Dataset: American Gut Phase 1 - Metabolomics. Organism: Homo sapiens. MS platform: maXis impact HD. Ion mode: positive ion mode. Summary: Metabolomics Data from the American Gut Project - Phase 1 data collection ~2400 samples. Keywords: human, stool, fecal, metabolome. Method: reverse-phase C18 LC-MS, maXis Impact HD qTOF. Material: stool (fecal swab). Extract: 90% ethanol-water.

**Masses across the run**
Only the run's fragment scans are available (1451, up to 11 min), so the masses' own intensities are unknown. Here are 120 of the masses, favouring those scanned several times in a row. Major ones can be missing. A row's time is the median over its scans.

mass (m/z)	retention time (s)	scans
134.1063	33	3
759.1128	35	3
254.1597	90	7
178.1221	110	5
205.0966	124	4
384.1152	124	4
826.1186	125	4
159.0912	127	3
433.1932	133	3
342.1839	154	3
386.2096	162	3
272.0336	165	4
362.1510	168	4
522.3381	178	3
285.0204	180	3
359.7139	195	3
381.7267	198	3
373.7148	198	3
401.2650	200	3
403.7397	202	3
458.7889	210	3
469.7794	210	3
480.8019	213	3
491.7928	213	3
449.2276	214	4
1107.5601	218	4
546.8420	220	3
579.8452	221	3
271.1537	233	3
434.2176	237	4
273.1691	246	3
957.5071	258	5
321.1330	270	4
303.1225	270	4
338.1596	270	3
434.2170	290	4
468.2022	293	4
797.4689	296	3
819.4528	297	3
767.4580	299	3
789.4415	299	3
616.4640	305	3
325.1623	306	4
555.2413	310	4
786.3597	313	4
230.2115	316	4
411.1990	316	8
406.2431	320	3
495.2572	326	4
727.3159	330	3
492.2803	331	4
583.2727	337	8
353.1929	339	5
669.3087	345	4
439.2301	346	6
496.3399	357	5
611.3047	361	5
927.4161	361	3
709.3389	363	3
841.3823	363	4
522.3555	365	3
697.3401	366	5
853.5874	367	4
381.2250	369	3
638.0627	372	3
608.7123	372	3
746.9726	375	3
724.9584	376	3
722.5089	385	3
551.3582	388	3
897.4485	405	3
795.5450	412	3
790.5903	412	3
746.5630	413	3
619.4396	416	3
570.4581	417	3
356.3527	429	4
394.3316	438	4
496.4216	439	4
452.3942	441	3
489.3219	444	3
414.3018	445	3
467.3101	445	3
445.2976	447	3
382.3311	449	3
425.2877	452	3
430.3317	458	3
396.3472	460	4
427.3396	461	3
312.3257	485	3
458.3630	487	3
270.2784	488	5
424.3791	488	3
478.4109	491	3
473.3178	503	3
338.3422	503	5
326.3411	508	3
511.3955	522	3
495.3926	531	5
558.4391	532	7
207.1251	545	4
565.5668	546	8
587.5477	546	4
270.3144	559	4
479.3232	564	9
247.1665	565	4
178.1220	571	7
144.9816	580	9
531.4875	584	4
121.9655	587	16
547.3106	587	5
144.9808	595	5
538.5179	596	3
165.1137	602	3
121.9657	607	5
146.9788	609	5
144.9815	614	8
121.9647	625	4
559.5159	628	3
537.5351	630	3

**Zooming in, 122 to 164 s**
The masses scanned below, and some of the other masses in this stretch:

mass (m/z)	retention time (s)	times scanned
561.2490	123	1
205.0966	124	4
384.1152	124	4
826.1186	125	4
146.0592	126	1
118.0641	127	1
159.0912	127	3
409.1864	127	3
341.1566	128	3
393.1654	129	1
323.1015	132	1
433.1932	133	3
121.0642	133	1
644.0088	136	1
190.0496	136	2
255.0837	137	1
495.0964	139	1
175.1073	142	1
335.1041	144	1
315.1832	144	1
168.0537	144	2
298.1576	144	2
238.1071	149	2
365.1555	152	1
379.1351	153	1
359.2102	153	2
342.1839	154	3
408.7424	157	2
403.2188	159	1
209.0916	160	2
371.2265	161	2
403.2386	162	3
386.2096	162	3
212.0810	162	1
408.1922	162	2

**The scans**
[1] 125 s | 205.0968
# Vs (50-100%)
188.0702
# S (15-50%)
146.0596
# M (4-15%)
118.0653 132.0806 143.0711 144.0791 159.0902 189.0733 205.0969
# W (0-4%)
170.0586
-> [M+H]+, C11H12N2O2, NC(Cc1c[nH]c2ccccc12)C(=O)O, Tryptophan [level 2] The spectrum does not separate it from O=C(O)CNCc1c[nH]c2ccccc12. Belongs to Indoles and derivatives.
Assigned peaks: 205.0969 C11H13N2O2+ precursor; 188.0702 C11H10NO2+ loss of NH3; 170.0586 C11H8NO+ loss of H2O + NH3; 146.0596 C9H8NO+ loss of C2H5NO; 132.0806 C9H10N+ loss of C2H3NO2; 118.0653 C8H8N+ loss of C3H5NO2

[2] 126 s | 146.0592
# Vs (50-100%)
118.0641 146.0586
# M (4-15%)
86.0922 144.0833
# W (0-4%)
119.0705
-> Tentative composition C9H8NO+. This scan alone may not settle the call. (p = 0.69).
Assigned peaks: 146.0586 C9H8NO+ precursor; 118.0641 C8H8N+ loss of CO

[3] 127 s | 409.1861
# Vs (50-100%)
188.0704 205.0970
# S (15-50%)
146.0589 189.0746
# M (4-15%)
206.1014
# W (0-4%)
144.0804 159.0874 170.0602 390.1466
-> Comes out with scan 1, and together they fit one molecule, C11H12N2O2, as [M+H]+ there and [2M+H]+ here. So this ion is probably C22H25N4O4+.
Assigned peaks: 205.0970 C11H13N2O2+; 188.0704 C11H10NO2+; 146.0589 C9H8NO+

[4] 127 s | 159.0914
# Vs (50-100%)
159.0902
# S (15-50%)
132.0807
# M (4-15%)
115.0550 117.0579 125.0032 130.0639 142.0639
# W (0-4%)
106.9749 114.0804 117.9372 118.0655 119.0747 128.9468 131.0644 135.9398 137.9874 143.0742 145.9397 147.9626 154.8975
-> Ion formula C10H11N2+; adduct and structure open. This scan alone may not settle the call. (p = 0.98).
Assigned peaks: 159.0902 C10H11N2+ precursor; 142.0639 C10H8N+ loss of NH3; 132.0807 C9H10N+ loss of HCN; 130.0639 C9H8N+ loss of CH3N; 118.0655 C8H8N+ loss of C2H3N; 117.0579 C8H7N+•

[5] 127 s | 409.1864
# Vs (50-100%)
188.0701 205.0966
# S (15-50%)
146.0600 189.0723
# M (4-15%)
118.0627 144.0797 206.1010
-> Comes out with scan 1, and together they fit one molecule, C11H12N2O2, as [M+H]+ there and [2M+H]+ here. The ion is then C22H25N4O4+.
Assigned peaks: 205.0966 C11H13N2O2+; 188.0701 C11H10NO2+; 146.0600 C9H8NO+; 144.0797 C10H10N+

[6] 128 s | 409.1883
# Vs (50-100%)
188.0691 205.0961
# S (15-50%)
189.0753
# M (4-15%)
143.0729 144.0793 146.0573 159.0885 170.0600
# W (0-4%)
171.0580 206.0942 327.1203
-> Appears at about the same time as scan 1, and together they fit one molecule, C11H12N2O2, as [M+H]+ there and [2M+H]+ here. So this ion is probably C22H25N4O4+.
Assigned peaks: 205.0961 C11H13N2O2+; 188.0691 C9H8N4O+•; 170.0600 C11H8NO+

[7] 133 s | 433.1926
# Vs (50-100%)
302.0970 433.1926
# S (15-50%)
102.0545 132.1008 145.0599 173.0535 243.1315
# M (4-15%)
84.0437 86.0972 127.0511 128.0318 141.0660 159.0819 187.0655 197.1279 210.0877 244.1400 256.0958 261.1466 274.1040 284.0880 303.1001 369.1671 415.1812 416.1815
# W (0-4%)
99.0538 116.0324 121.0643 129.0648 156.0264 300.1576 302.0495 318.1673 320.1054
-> C17H29N4O9+; most likely C17H28N4O9 as [M+H]+. No structure assigned. This scan alone may not settle the call. (p = 0.84).
Assigned peaks: 433.1926 C17H29N4O9+ precursor; 415.1812 C17H27N4O8+ loss of H2O; 302.0970 C11H16N3O7+; 256.0958 C15H14NO3+; 210.0877 C9H12N3O3+; 197.1279 C10H17N2O2+; 145.0599 C5H9N2O3+; 141.0660 C6H9N2O2+; 132.1008 C6H14NO2+; 102.0545 C4H8NO2+; 86.0972 C5H12N+; 84.0437 C4H6NO+

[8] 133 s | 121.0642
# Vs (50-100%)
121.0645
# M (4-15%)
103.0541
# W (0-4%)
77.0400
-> Tentative composition C8H9O+. This scan alone may not settle the call. (p = 0.89).
Assigned peaks: 121.0645 C8H9O+ precursor; 103.0541 C8H7+ loss of H2O

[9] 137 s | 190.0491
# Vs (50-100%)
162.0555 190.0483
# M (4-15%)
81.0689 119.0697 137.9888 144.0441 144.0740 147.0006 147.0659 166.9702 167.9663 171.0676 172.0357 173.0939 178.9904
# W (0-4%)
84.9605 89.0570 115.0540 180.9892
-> [M+H]+ of C10H7NO3; best candidate, uncertain: Kynurenic acid, O=C(O)c1cc(=O)c2ccccc2[nH]1. This scan alone may not settle the call. (p = 0.50).
Possible structures for C10H7NO3 [M+H]+ (probability): Kynurenic acid, O=C(O)c1cc(=O)c2ccccc2[nH]1 (0.50); 8-hydroxy-2-quinolinecarboxylic acid, O=C(O)c1ccc2cccc(O)c2n1 (0.09); something else (0.41)
Assigned peaks: 190.0483 C10H8NO3+ precursor; 162.0555 C9H8NO2+ loss of CO; 144.0441 C9H6NO+ loss of CH2O2; 115.0540 C9H7+ loss of CHNO3

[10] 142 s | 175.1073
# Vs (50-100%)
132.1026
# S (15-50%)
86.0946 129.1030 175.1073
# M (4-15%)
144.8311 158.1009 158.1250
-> Ion formula C7H15N2O3+; adduct and structure open. This scan alone may not settle the call.

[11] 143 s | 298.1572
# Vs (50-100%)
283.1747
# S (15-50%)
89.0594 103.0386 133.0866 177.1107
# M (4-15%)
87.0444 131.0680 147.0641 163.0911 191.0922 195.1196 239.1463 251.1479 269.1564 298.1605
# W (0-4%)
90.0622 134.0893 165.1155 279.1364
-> Low-mass fragments fit 89.0594 C4H9O2+, 87.0444 C4H7O2+. Often a marker: 89.0594 (polyethylene glycol unit); isomers are possible.

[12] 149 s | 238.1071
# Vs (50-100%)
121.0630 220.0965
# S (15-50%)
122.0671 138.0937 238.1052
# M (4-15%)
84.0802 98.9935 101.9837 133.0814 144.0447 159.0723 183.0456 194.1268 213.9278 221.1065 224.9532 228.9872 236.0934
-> Ion formula C12H16NO4+; adduct and structure open. This scan alone may not settle the call. Much of the strong signal is not assigned to this ion.

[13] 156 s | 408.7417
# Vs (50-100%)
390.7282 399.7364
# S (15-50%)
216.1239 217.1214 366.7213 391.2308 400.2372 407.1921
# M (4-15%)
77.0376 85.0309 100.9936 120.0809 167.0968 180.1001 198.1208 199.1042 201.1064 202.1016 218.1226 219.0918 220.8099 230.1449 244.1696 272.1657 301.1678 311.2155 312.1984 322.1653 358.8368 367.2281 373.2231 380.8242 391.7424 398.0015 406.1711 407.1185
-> Low-mass fragments fit 120.0809 C8H10N+, 77.0376 C6H5+.

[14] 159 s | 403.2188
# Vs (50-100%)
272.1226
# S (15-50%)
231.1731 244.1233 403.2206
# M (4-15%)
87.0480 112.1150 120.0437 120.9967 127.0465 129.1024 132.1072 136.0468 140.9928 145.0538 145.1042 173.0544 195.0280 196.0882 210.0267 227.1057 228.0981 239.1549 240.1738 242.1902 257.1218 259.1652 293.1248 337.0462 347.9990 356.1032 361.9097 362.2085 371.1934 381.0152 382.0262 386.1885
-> Low-mass fragments fit 173.0544 C6H9N2O4+, 129.1024 C6H13N2O+.

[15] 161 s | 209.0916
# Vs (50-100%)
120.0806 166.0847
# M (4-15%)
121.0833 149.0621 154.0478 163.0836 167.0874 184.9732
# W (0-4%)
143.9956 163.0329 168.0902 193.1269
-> Tentative composition C10H13N2O3+. This ion alone may not settle the call. (p = 0.82).
Assigned peaks: 120.0806 C8H10N+ loss of C2H3NO3

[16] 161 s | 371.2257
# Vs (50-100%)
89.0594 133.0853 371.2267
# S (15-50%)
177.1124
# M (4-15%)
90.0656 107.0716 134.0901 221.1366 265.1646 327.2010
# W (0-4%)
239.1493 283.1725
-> Ion formula C16H35O9+; adduct and structure open. (p = 0.99). Likely class: Organooxygen compounds.
Assigned peaks: 371.2267 C16H35O9+ precursor; 327.2010 C14H31O8+ loss of C2H4O; 265.1646 C12H25O6+; 177.1124 C8H17O4+; 133.0853 C6H13O3+; 89.0594 C4H9O2+

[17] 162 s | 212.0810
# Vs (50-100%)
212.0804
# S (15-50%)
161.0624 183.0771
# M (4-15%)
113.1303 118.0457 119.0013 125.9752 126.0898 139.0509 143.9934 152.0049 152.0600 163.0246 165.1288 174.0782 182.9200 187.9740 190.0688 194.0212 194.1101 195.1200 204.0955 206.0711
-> Tentative composition C12H10N3O+. This scan alone may not settle the call.

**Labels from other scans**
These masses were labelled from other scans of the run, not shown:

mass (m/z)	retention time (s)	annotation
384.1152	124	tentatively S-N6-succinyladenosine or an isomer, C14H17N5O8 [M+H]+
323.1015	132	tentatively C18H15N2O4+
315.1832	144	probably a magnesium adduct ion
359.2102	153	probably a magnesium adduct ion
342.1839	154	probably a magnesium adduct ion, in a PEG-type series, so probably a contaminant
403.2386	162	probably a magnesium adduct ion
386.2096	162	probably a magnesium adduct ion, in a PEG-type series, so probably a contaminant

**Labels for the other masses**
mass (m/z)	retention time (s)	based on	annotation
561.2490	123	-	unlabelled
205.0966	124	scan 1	putatively Tryptophan or an isomer, C11H12N2O2 [M+H]+
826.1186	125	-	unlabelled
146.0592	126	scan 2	tentatively C9H8NO+
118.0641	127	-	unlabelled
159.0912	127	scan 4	probably C10H11N2+
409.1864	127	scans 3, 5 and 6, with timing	probably [2M+H]+ of the molecule that gives 205.0966 (putatively Tryptophan or an isomer)
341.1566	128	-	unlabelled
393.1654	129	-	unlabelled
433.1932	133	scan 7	probably C17H28N4O9 [M+H]+
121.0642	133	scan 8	tentatively C8H9O+
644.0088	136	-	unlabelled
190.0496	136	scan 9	tentatively Kynurenic acid, C10H7NO3 [M+H]+
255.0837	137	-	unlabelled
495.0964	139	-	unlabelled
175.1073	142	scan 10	probably C7H15N2O3+
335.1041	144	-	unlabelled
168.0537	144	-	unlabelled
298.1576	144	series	probably a PEG-type polymer or detergent, one of a series 44.026 Da apart in neutral mass
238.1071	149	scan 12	probably C12H16NO4+ (the spectrum may be mixed)
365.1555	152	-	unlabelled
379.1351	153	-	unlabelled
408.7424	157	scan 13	unlabelled
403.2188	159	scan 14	unlabelled
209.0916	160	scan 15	tentatively C10H13N2O3+
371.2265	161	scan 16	C16H35O9+
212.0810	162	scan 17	tentatively C12H10N3O+
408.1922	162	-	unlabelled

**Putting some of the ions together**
- At 124 s, 2 masses probably come from one molecule, putatively Tryptophan or an isomer (C11H12N2O2): 205.0966 [M+H]+ and 409.1864 [2M+H]+.